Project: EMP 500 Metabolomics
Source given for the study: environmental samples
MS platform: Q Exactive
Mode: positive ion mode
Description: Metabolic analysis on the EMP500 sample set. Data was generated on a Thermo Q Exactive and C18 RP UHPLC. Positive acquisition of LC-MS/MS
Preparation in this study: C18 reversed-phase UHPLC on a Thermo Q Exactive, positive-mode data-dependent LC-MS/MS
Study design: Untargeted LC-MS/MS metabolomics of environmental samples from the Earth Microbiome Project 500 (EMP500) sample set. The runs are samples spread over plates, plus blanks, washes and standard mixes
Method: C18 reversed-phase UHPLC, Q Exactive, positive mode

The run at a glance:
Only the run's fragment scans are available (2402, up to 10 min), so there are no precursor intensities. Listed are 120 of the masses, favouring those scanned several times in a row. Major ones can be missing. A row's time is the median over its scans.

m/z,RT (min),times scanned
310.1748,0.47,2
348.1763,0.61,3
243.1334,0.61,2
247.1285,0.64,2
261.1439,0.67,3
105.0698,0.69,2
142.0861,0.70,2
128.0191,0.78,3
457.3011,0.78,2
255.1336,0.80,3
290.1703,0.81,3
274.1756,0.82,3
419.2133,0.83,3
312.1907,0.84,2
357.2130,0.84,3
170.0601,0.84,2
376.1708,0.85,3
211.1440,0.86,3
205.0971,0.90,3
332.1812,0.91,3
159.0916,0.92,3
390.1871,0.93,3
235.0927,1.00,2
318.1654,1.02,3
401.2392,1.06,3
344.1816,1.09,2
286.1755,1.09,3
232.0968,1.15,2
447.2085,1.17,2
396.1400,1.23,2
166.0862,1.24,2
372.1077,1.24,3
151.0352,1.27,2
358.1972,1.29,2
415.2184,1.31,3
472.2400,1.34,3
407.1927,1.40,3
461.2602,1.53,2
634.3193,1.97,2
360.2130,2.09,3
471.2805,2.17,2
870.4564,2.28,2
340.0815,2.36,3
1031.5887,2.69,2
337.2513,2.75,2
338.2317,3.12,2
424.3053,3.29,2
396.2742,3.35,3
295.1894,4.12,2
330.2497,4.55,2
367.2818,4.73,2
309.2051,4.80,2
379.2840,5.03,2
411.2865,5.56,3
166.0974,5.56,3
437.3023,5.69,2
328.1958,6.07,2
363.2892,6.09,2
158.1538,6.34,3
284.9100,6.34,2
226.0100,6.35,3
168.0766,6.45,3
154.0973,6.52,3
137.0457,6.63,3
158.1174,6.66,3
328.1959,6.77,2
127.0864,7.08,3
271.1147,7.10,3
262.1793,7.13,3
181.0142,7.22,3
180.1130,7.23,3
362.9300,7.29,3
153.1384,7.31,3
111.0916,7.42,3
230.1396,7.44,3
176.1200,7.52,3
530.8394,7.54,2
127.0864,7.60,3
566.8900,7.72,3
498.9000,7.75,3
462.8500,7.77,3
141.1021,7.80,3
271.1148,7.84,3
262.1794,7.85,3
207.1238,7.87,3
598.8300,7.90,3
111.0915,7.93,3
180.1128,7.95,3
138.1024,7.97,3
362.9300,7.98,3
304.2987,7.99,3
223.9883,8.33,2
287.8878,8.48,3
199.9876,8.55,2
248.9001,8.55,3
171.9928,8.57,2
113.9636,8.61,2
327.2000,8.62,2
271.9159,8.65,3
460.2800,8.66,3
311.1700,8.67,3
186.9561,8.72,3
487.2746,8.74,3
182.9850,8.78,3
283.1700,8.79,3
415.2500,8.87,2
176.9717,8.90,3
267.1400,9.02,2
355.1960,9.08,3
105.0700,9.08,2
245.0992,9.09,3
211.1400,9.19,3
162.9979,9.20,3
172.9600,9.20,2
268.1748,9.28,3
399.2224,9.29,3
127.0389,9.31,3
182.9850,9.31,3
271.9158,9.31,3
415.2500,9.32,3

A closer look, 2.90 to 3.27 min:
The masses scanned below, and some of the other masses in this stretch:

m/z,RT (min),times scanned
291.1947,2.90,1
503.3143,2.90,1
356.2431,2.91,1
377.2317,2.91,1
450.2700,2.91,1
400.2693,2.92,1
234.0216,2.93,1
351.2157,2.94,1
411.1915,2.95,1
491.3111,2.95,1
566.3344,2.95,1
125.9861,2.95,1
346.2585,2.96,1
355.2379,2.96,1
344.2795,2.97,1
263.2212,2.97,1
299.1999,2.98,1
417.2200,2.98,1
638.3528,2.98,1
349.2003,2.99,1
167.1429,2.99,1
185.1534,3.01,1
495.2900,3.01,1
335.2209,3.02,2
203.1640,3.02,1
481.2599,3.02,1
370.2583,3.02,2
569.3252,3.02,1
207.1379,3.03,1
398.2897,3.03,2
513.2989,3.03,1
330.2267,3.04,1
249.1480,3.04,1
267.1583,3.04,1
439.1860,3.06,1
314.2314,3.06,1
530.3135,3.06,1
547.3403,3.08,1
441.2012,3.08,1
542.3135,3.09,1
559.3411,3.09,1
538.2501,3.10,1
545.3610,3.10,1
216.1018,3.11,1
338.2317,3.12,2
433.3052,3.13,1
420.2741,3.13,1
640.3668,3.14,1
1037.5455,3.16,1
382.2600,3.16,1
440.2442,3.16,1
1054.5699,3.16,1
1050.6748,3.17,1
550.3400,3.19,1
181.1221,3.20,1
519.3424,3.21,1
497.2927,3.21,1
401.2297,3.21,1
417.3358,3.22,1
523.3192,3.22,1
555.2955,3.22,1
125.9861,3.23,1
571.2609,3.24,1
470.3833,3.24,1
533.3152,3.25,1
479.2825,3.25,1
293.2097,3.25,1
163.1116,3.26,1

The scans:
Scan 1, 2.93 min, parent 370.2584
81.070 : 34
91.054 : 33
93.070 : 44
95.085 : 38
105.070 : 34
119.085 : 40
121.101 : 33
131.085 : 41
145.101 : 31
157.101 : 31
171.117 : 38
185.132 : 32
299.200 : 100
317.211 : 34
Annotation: Ion formula C20H36NO5+; adduct and structure open.
Peak assignments: m/z 81.070 C6H9+; m/z 91.054 C7H7+; m/z 93.070 C7H9+; m/z 95.085 C7H11+; m/z 105.070 C8H9+; m/z 119.085 C9H11+; m/z 121.101 C9H13+; m/z 131.085 C10H11+; m/z 145.101 C11H13+; m/z 157.101 C12H13+; m/z 171.117 C13H15+; m/z 185.132 C14H17+; m/z 299.200 C20H27O2+; m/z 317.211 C20H29O3+ (loss of 2 H2O + NH3)

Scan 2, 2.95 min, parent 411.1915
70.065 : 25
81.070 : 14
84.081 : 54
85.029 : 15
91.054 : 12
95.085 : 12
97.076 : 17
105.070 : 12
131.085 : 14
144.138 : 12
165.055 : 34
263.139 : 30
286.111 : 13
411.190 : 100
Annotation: Low-mass fragments fit 131.085 C10H11+, 105.070 C8H9+, 97.076 C5H9N2+, 95.085 C7H11+, 91.054 C7H7+, 85.029 C4H5O2+, 84.081 C5H10N+, 81.070 C6H9+, 70.065 C4H8N+. Often a marker: 91.054 (benzyl or tropylium), 84.081 (lysine or pipecolate immonium), 70.065 (proline immonium); isomers are possible. No confident formula. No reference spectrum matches.

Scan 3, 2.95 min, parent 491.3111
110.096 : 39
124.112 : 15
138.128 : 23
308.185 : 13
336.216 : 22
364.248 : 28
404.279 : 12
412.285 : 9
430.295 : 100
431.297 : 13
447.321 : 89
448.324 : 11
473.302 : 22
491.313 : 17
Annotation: Ion C27H43N2O6+, likely [M+H]+ of C27H42N2O6; structure open.
Peak assignments: m/z 110.096 C7H12N+; m/z 124.112 C8H14N+; m/z 138.128 C9H16N+; m/z 308.185 C17H26NO4+; m/z 336.216 C19H30NO4+; m/z 364.248 C21H34NO4+; m/z 404.279 C24H38NO4+ (loss of C3H5NO2); m/z 412.285 C26H38NO3+ (loss of CH5NO3); m/z 430.295 C26H40NO4+ (loss of CH3NO2); m/z 447.321 C26H43N2O4+ (loss of CO2); m/z 473.302 C27H41N2O5+ (loss of H2O); m/z 491.313 precursor

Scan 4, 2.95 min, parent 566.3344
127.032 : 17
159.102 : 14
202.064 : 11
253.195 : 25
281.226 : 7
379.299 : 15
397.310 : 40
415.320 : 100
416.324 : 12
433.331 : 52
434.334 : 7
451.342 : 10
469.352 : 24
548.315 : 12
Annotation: Ion formula C27H52NO9S+; adduct and structure open. This scan alone may not settle the call.

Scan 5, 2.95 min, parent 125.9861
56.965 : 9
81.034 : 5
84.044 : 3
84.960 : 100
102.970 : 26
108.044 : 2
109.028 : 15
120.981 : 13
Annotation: Reads as calcium adduct ion (CaC3H4NO2+).

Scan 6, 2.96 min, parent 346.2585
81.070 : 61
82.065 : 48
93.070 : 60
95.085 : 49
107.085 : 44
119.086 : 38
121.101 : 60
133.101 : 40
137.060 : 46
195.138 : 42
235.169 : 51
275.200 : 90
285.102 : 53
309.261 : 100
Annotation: Ion formula C18H36NO5+; adduct and structure open. This scan alone may not settle the call.
Peak assignments: m/z 81.070 C6H9+; m/z 93.070 C7H9+; m/z 95.085 C7H11+; m/z 107.085 C8H11+; m/z 119.086 C9H11+; m/z 121.101 C9H13+; m/z 133.101 C10H13+; m/z 137.060 C8H9O2+; m/z 235.169 C15H23O2+; m/z 275.200 C18H27O2+

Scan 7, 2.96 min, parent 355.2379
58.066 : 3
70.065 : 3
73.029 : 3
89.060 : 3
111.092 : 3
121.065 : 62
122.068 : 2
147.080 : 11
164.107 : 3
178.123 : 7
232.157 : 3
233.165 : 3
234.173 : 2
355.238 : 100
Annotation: Ion C22H31N2O2+, likely [M+H]+ of C22H30N2O2; structure open.
Peak assignments: m/z 58.066 C3H8N+; m/z 70.065 C4H8N+; m/z 73.029 C3H5O2+; m/z 111.092 C6H11N2+; m/z 121.065 C8H9O+; m/z 147.080 C10H11O+; m/z 164.107 C10H14NO+; m/z 178.123 C11H16NO+; m/z 233.165 C14H21N2O+; m/z 355.238 precursor

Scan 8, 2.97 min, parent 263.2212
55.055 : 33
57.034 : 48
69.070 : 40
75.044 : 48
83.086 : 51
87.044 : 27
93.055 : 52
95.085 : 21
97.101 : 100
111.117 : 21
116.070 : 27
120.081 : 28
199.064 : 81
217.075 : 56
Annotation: Low-mass fragments fit 120.081 C8H10N+, 93.055 C3H9O3+, 75.044 C3H7O2+, 57.034 C3H5O+, 55.055 C4H7+. Often a marker: 120.081 (phenylalanine immonium); isomers are possible. No confident formula. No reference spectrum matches.

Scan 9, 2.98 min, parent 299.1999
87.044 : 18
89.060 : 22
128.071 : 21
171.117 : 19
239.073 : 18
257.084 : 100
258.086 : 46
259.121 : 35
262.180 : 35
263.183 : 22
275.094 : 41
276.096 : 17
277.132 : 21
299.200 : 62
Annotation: Best ion formula, uncertain: C20H27O2+. Much of the strong signal is not assigned to this ion.

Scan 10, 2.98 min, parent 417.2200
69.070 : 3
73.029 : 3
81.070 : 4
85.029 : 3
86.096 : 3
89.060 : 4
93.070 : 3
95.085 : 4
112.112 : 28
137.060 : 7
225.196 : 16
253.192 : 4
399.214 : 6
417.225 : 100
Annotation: Tentative formulas, best first: C23H33N2O3S+ 0.66. Top candidate: [M+H]+ of C23H32N2O3S. Assuming C23H33N2O3S+: fragments: 253.192 C14H25N2O2+, 225.196 C13H25N2O+, 137.060 C8H9O2+, 112.112 C7H14N+, 95.085 C7H11+, 93.070 C7H9+, 86.096 C5H12N+, 85.029 C4H5O2+, 81.070 C6H9+, 73.029 C3H5O2+, 69.070 C5H9+. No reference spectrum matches.

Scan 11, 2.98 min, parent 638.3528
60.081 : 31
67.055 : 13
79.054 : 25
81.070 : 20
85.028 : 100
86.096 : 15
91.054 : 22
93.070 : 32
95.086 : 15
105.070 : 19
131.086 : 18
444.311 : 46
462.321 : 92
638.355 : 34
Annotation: Ion C33H52NO11+, likely [M+H]+ of C33H51NO11; structure open.
Peak assignments: m/z 60.081 C3H10N+; m/z 67.055 C5H7+; m/z 79.054 C6H7+; m/z 81.070 C6H9+; m/z 85.028 C4H5O2+; m/z 86.096 C5H12N+; m/z 91.054 C7H7+; m/z 93.070 C7H9+; m/z 95.086 C7H11+; m/z 105.070 C8H9+; m/z 131.086 C10H11+; m/z 444.311 C27H42NO4+; m/z 462.321 C27H44NO5+; m/z 638.355 precursor

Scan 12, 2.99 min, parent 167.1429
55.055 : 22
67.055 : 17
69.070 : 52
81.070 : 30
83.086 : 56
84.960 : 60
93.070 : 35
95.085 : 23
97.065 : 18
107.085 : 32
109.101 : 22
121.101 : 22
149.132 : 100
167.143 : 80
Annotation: Ion formula C11H19O+; adduct and structure open.
Peak assignments: m/z 55.055 C4H7+; m/z 67.055 C5H7+; m/z 69.070 C5H9+ (loss of C6H10O); m/z 81.070 C6H9+ (loss of C5H10O); m/z 83.086 C6H11+ (loss of C5H8O); m/z 93.070 C7H9+ (loss of C4H10O); m/z 95.085 C7H11+ (loss of C4H8O); m/z 97.065 C6H9O+ (loss of C5H10); m/z 107.085 C8H11+ (loss of C3H8O); m/z 109.101 C8H13+ (loss of C3H6O); m/z 121.101 C9H13+ (loss of C2H6O); m/z 149.132 C11H17+ (loss of H2O); m/z 167.143 precursor

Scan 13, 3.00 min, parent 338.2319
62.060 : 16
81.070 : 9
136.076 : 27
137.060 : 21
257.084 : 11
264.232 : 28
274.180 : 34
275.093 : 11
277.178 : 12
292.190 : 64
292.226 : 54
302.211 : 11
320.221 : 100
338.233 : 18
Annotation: Ion C19H32NO4+, likely [M+H]+ of C19H31NO4; structure open.
Peak assignments: m/z 62.060 C2H8NO+; m/z 81.070 C6H9+; m/z 136.076 C8H10NO+; m/z 137.060 C8H9O2+; m/z 264.232 C17H30NO+ (loss of C2H2O3); m/z 274.180 C17H24NO2+; m/z 277.178 C17H25O3+ (loss of C2H7NO); m/z 292.190 C17H26NO3+ (loss of C2H6O); m/z 292.226 C18H30NO2+ (loss of CH2O2); m/z 302.211 C19H28NO2+ (loss of 2 H2O); m/z 320.221 C19H30NO3+ (loss of H2O); m/z 338.233 precursor

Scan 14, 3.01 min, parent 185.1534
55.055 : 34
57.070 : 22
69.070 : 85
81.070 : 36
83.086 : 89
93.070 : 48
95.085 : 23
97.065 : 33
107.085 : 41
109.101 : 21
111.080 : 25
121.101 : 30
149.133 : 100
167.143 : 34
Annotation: Likely delta-Undecalactone, CCCCCCC1CCCC(=O)O1 or a close isomer (C11H20O2, [M+H]+).
Peak assignments: m/z 55.055 C4H7+; m/z 57.070 C4H9+; m/z 69.070 C5H9+; m/z 81.070 C6H9+; m/z 83.086 C6H11+; m/z 93.070 C7H9+; m/z 95.085 C7H11+ (loss of C4H10O2); m/z 97.065 C6H9O+ (loss of C5H12O); m/z 107.085 C8H11+; m/z 109.101 C8H13+ (loss of C3H8O2); m/z 111.080 C7H11O+ (loss of C4H10O); m/z 121.101 C9H13+; m/z 149.133 C11H17+ (loss of 2 H2O); m/z 167.143 C11H19O+ (loss of H2O)
Candidates, with the chance of each: 0.31 delta-Undecalactone, CCCCCCC1CCCC(=O)O1 as [M+H]+; 0.06 11-hydroxyundecanoic acid, O=C(O)CCCCCCCCCCO as [M+H-H2O]+; 0.04 CCCCCCC1(C)CCC(=O)O1 as [M+H]+; 0.59 other

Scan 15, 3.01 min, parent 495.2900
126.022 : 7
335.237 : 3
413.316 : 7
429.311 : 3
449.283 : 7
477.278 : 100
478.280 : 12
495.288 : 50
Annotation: Best ion formula, uncertain: C26H43N2O5S+. This ion alone may not settle the call.
Peak assignments: m/z 126.022 C2H8NO3S+; m/z 413.316 C26H41N2O2+ (loss of H2O3S); m/z 449.283 C25H41N2O3S+ (loss of CH2O2); m/z 477.278 C26H41N2O4S+ (loss of H2O); m/z 495.288 precursor

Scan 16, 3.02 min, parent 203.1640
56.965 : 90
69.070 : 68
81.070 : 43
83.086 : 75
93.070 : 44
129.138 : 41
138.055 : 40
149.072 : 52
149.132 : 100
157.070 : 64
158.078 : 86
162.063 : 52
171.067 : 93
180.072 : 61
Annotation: Ion formula C11H23O3+; adduct and structure open.

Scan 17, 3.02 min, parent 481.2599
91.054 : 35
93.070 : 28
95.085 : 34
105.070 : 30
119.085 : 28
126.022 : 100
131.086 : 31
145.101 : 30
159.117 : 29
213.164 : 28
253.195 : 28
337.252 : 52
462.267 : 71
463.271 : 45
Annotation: Low-mass fragments fit 159.117 C12H15+, 145.101 C11H13+, 131.086 C10H11+, 119.085 C9H11+, 105.070 C8H9+, 95.085 C7H11+, 93.070 C7H9+, 91.054 C7H7+. Often a marker: 91.054 (benzyl or tropylium); isomers are possible. No confident formula. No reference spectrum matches.

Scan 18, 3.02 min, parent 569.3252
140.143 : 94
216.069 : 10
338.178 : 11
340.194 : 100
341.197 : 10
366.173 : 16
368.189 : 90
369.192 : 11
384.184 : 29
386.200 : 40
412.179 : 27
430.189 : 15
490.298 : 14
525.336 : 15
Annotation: Mass differences fit CO2 to 525.336. Low-mass fragments fit 140.143 C9H18N+. Tentative formulas, best first: C29H49N2O7S+ 0.17. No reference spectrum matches.

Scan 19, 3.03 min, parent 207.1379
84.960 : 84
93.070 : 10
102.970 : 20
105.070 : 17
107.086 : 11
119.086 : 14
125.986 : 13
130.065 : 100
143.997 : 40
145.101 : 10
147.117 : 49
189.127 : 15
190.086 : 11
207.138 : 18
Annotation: Ion C13H19O2+, likely [M+H]+ of C13H18O2; structure open. Much of the strong signal is not assigned to this ion.

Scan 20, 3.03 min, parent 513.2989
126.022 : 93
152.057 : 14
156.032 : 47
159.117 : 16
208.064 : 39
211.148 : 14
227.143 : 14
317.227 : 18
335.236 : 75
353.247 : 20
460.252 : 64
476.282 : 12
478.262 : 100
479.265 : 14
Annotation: Ion C26H45N2O6S+, likely [M+NH4]+ of C26H41NO6S; structure open. Class: Steroids and steroid derivatives.
Peak assignments: m/z 126.022 C2H8NO3S+; m/z 152.057 C7H8N2O2+•; m/z 156.032 C3H10NO4S+; m/z 159.117 C12H15+; m/z 208.064 C7H14NO4S+; m/z 211.148 C16H19+; m/z 227.143 C16H19O+; m/z 460.252 C26H38NO4S+ (loss of 2 H2O + NH3); m/z 478.262 C26H40NO5S+ (loss of H2O + NH3)
Candidates for C26H41NO6S [M+NH4]+, with the chance of each: 0.12 CC(CCC(=O)NCCS(=O)(=O)O)C1CCC2C3C=CC4CC(=O)CCC4(C)C3CC(O)C12C (in silico); 0.10 CC(CCC(=O)NCCS(=O)(=O)O)C1CCC2C3C(O)CC4=CC(=O)CCC4(C)C3CCC12C; 0.78 other

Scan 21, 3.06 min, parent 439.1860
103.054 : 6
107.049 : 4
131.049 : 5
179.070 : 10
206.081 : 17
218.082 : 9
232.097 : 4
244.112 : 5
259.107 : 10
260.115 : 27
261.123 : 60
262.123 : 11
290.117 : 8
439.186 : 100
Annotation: Best ion formula, uncertain: C24H27N2O6+.
Peak assignments: m/z 103.054 C8H7+; m/z 107.049 C7H7O+; m/z 131.049 C9H7O+; m/z 179.070 C10H11O3+; m/z 206.081 C11H12NO3+; m/z 218.082 C12H12NO3+; m/z 232.097 C13H14NO3+; m/z 244.112 C18H14N+; m/z 259.107 C14H15N2O3+; m/z 260.115 C14H16N2O3+•; m/z 261.123 C14H17N2O3+; m/z 290.117 C19H16NO2+; m/z 439.186 precursor

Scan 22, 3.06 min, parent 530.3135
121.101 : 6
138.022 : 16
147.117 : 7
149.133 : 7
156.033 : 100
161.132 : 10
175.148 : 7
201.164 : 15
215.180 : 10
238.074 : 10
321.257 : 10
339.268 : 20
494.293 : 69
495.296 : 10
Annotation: Level 3: related to the [M+H]+ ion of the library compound, CC(CCC(=O)NC(CCS(=O)(=O)O)C(=O)O)C1CCC2C3C(O)CC4CC(O)CCC4(C)C3CCC12C, with -CO (-27.9949 Da). Likely C27H47NO7S, observed as [M+H]+. The link is tentative.
Peak assignments: m/z 121.101 C9H13+; m/z 138.022 C3H8NO3S+; m/z 147.117 C11H15+; m/z 149.133 C11H17+; m/z 156.033 C3H10NO4S+; m/z 161.132 C12H17+; m/z 175.148 C13H19+; m/z 201.164 C15H21+; m/z 215.180 C16H23+; m/z 238.074 C8H16NO5S+; m/z 321.257 C24H33+; m/z 339.268 C24H35O+; m/z 494.293 C27H44NO5S+ (loss of 2 H2O)

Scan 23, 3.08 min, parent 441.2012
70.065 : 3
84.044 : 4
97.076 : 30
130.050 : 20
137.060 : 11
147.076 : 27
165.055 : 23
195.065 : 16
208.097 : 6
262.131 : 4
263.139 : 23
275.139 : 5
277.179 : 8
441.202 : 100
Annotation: Best ion formula, uncertain: C24H29N2O6+.
Peak assignments: m/z 70.065 C4H8N+; m/z 84.044 C4H6NO+; m/z 97.076 C5H9N2+; m/z 130.050 C5H8NO3+; m/z 137.060 C8H9O2+; m/z 147.076 C5H11N2O3+; m/z 165.055 C9H9O3+; m/z 195.065 C10H11O4+; m/z 208.097 C11H14NO3+; m/z 262.131 C14H18N2O3+•; m/z 263.139 C14H19N2O3+; m/z 275.139 C15H19N2O3+; m/z 277.179 C17H25O3+; m/z 441.202 precursor
Candidates for C24H28N2O6 [M+H]+, with the chance of each: 0.05 Cc1cc(C)c(C(=O)c2cc(C(C)C(=O)NC(CCC(N)=O)C(=O)O)ccc2O)cc1C (in silico); 0.04 CCOC(=O)c1ccc(NC(=O)C2CCN(C(=O)c3ccc(OC)c(OC)c3)CC2)cc1; 0.03 Cc1cc(O)c(C(=O)c2cccc(C(C)C(=O)NC(CCC(N)=O)C(=O)O)c2)c(C)c1C (in silico); 0.88 other

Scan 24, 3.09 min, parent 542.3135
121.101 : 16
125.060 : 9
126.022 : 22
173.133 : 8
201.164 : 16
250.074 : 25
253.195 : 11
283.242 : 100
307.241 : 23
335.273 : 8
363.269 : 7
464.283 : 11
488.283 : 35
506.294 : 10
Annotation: Best ion formula, uncertain: C28H48NO7S+.
Peak assignments: m/z 121.101 C9H13+; m/z 125.060 C7H9O2+; m/z 126.022 C2H8NO3S+; m/z 173.133 C13H17+; m/z 201.164 C15H21+; m/z 250.074 C9H16NO5S+; m/z 253.195 C19H25+; m/z 283.242 C21H31+; m/z 335.273 C25H35+; m/z 363.269 C26H35O+; m/z 464.283 C26H42NO4S+ (loss of C2H6O3); m/z 488.283 C28H42NO4S+ (loss of 3 H2O); m/z 506.294 C28H44NO5S+ (loss of 2 H2O)
Candidates for C28H47NO7S [M+H]+, with the chance of each: 0.19 CC(=O)OC1CCC2(C)C(C1)CC(O)C1C2CCC2(C)C(C(C)CCC(=O)NCCS(=O)(=O)O)CCC12; 0.03 CC1(CCC(=O)NCCS(=O)(=O)O)CCCC23C(O)CC4C(C(O)CC5CC(O)CCC54C)C2CCC13; 0.78 other

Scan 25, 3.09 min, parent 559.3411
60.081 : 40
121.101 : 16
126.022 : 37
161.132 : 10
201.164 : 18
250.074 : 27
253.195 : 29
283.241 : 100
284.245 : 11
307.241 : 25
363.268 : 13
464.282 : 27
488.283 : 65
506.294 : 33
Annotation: Ion C28H51N2O7S+, likely [M+NH4]+ of C28H47NO7S; structure open. Class: Steroids and steroid derivatives.
Peak assignments: m/z 60.081 C3H10N+; m/z 121.101 C9H13+; m/z 126.022 C2H8NO3S+; m/z 161.132 C12H17+; m/z 201.164 C15H21+; m/z 250.074 C9H16NO5S+; m/z 253.195 C19H25+; m/z 283.241 C21H31+; m/z 464.282 C26H42NO4S+; m/z 488.283 C28H42NO4S+; m/z 506.294 C28H44NO5S+ (loss of 2 H2O + NH3)
Candidates for C28H47NO7S [M+NH4]+, with the chance of each: 0.18 CC(=O)OC1CCC2(C)C(C1)CC(O)C1C2CCC2(C)C(C(C)CCC(=O)NCCS(=O)(=O)O)CCC12; 0.82 other

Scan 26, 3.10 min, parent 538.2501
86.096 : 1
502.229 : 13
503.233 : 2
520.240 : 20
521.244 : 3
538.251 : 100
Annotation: Formula only (level 4): C26H29F2N9O2, [M+H]+.
Peak assignments: m/z 502.229 C26H26F2N9+ (loss of 2 H2O); m/z 520.240 C26H28F2N9O+ (loss of H2O); m/z 538.251 precursor

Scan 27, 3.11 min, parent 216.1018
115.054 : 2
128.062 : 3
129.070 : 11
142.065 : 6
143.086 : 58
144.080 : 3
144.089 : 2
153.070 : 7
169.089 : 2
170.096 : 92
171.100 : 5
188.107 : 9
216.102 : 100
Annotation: Ion C13H14NO2+, likely [M+H]+ of C13H13NO2; structure open.
Peak assignments: m/z 129.070 C10H9+ (loss of C3H5NO2); m/z 142.065 C10H8N+ (loss of C3H6O2); m/z 143.086 C11H11+ (loss of C2H3NO2); m/z 153.070 C12H9+ (loss of CH5NO2); m/z 170.096 C12H12N+ (loss of CH2O2); m/z 188.107 C12H14NO+ (loss of CO); m/z 216.102 precursor

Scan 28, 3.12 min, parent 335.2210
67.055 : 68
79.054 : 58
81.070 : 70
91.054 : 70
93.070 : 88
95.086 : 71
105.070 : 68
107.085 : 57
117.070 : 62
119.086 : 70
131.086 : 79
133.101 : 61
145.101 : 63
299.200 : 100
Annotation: Ion formula C20H31O4+; adduct and structure open.
Peak assignments: m/z 67.055 C5H7+; m/z 79.054 C6H7+; m/z 81.070 C6H9+; m/z 91.054 C7H7+; m/z 93.070 C7H9+; m/z 95.086 C7H11+; m/z 105.070 C8H9+; m/z 107.085 C8H11+; m/z 117.070 C9H9+; m/z 119.086 C9H11+; m/z 131.086 C10H11+; m/z 133.101 C10H13+; m/z 145.101 C11H13+; m/z 299.200 C20H27O2+ (loss of 2 H2O)

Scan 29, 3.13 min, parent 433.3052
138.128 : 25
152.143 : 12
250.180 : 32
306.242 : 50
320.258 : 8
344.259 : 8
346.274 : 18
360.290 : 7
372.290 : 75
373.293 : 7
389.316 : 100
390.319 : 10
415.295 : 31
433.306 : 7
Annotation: Ion formula C25H41N2O4+; adduct and structure open.
Peak assignments: m/z 138.128 C9H16N+; m/z 152.143 C10H18N+; m/z 250.180 C15H24NO2+; m/z 306.242 C19H32NO2+; m/z 320.258 C20H34NO2+; m/z 344.259 C22H34NO2+ (loss of C3H7NO2); m/z 346.274 C22H36NO2+ (loss of C3H5NO2); m/z 360.290 C23H38NO2+ (loss of C2H3NO2); m/z 372.290 C24H38NO2+ (loss of CH3NO2); m/z 389.316 C24H41N2O2+ (loss of CO2); m/z 415.295 C25H39N2O3+ (loss of H2O); m/z 433.306 precursor

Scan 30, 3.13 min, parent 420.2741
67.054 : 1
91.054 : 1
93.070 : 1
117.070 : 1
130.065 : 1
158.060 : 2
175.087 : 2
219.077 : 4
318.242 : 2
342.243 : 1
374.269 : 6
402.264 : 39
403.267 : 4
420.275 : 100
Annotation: Ion C24H38NO5+, likely [M+H]+ of C24H37NO5; structure open.
Peak assignments: m/z 158.060 C10H8NO+; m/z 318.242 C20H32NO2+; m/z 374.269 C23H36NO3+ (loss of CH2O2); m/z 402.264 C24H36NO4+ (loss of H2O); m/z 420.275 precursor

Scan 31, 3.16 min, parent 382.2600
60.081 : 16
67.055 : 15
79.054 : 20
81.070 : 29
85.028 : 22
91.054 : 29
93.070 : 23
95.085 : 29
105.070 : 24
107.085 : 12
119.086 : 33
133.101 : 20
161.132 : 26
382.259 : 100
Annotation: [M+H]+ of CAR 14:3;O, C21H35NO5 (rule-based lipid annotation). Only the carbons, unsaturation and extra oxygens of the chain are known.
Peak assignments: m/z 60.081 C3H10N+; m/z 67.055 C5H7+; m/z 79.054 C6H7+; m/z 81.070 C6H9+; m/z 85.028 C4H5O2+; m/z 91.054 C7H7+; m/z 93.070 C7H9+; m/z 95.085 C7H11+; m/z 105.070 C8H9+; m/z 107.085 C8H11+; m/z 119.086 C9H11+; m/z 133.101 C10H13+; m/z 161.132 C12H17+; m/z 382.259 precursor

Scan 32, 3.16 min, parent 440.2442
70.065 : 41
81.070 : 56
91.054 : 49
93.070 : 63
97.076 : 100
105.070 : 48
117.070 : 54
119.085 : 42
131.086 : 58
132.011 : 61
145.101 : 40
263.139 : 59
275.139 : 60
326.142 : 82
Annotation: Best ion formula, uncertain: C26H34NO5+. This scan alone may not settle the call.
Peak assignments: m/z 70.065 C4H8N+; m/z 81.070 C6H9+; m/z 91.054 C7H7+; m/z 93.070 C7H9+; m/z 105.070 C8H9+; m/z 117.070 C9H9+; m/z 119.085 C9H11+; m/z 131.086 C10H11+; m/z 145.101 C11H13+

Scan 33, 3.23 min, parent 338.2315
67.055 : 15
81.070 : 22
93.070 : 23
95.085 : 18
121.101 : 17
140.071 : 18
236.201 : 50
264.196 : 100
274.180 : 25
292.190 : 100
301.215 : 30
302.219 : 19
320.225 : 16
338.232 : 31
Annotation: Ion C19H32NO4+, likely [M+H]+ of C19H31NO4; structure open.
Peak assignments: m/z 67.055 C5H7+; m/z 81.070 C6H9+; m/z 93.070 C7H9+; m/z 95.085 C7H11+; m/z 121.101 C9H13+; m/z 140.071 C7H10NO2+; m/z 236.201 C15H26NO+; m/z 264.196 C16H26NO2+ (loss of C3H6O2); m/z 274.180 C17H24NO2+; m/z 292.190 C17H26NO3+ (loss of C2H6O); m/z 338.232 precursor

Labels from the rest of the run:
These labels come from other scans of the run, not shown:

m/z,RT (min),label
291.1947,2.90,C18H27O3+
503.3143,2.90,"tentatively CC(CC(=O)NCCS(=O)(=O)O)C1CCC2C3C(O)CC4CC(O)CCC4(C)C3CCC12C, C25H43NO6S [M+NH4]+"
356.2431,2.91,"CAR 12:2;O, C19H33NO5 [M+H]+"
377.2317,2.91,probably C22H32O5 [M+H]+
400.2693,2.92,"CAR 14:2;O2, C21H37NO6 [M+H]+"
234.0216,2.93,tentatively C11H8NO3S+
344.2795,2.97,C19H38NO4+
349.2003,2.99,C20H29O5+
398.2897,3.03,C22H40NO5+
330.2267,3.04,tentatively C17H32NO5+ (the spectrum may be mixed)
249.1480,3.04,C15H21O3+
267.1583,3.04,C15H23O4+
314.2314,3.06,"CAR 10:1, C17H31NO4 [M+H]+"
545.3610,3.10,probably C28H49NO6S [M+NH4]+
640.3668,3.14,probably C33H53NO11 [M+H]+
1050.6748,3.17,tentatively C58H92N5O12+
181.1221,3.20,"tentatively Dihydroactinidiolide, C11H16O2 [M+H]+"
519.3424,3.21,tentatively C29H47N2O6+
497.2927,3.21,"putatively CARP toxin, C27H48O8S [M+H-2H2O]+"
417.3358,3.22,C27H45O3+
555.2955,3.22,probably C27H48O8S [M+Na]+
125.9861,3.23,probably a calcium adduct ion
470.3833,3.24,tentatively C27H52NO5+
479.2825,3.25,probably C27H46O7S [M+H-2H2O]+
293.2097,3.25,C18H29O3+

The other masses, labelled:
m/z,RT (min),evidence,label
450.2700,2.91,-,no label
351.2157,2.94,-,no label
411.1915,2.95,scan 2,no label
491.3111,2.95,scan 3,probably C27H42N2O6 [M+H]+
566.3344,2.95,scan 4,probably C27H52NO9S+
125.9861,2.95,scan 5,probably a calcium adduct ion
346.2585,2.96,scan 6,probably C18H36NO5+
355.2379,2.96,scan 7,probably C22H30N2O2 [M+H]+
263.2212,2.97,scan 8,no label
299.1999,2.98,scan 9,tentatively C20H27O2+ (the spectrum may be mixed)
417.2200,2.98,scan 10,no label
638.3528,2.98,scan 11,probably C33H51NO11 [M+H]+
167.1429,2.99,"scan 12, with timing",probably [M+H-H2O]+ of the molecule that gives 185.1534 (likely delta-Undecalactone or an isomer)
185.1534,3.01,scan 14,"likely delta-Undecalactone or an isomer, C11H20O2 [M+H]+"
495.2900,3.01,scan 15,tentatively C26H43N2O5S+
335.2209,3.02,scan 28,C20H31O4+
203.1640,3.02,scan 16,probably C11H23O3+
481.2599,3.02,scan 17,no label
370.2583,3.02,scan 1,C20H36NO5+
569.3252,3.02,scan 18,no label
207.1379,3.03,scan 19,probably C13H18O2 [M+H]+ (the spectrum may be mixed)
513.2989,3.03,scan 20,probably C26H41NO6S [M+NH4]+
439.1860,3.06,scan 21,tentatively C24H27N2O6+
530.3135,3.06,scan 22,probably C27H47NO7S [M+H]+
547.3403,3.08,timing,probably [M+NH4]+ of the molecule that gives 530.3135 (C27H47NO7S)
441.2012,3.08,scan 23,tentatively C24H29N2O6+
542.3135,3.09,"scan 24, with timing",probably [M+H]+ of the molecule that gives 559.3411 (C28H47NO7S)
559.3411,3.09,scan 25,probably C28H47NO7S [M+NH4]+
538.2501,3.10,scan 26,probably C26H29F2N9O2 [M+H]+
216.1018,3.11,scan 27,probably C13H13NO2 [M+H]+
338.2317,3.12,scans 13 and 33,probably C19H31NO4 [M+H]+
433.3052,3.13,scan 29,C25H41N2O4+
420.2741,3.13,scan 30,probably C24H37NO5 [M+H]+
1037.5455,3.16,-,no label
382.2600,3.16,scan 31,"CAR 14:3;O, C21H35NO5 [M+H]+"
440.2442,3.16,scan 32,tentatively C26H34NO5+
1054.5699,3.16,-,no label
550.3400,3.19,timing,probably [M+NH4]+ of the molecule that gives 497.2927 (putatively CARP toxin)
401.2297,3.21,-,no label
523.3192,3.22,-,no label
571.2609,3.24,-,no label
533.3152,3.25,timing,probably [M+H]+ of the molecule that gives 497.2927 (putatively CARP toxin)
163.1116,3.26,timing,probably [M+H-H2O]+ of the molecule that gives 181.1221 (tentatively Dihydroactinidiolide)

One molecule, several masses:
- At 3.01 min, 2 masses probably come from one molecule, likely delta-Undecalactone or an isomer (C11H20O2): 185.1534 [M+H]+ and 167.1429 [M+H-H2O]+.
- At 3.06 min, 2 masses probably come from one molecule, C27H47NO7S: 530.3135 [M+H]+ and 547.3403 [M+NH4]+.
- At 3.09 min, 2 masses probably come from one molecule, C28H47NO7S: 559.3411 [M+NH4]+ and 542.3135 [M+H]+.
- At 3.20 min, 2 masses probably come from one molecule, tentatively Dihydroactinidiolide (C11H16O2): 181.1221 [M+H]+ and 163.1116 [M+H-H2O]+.
- At 3.21 min, 3 masses probably come from one molecule, putatively CARP toxin (C27H48O8S): 497.2927 [M+H-2H2O]+, 533.3152 [M+H]+ and 550.3400 [M+NH4]+.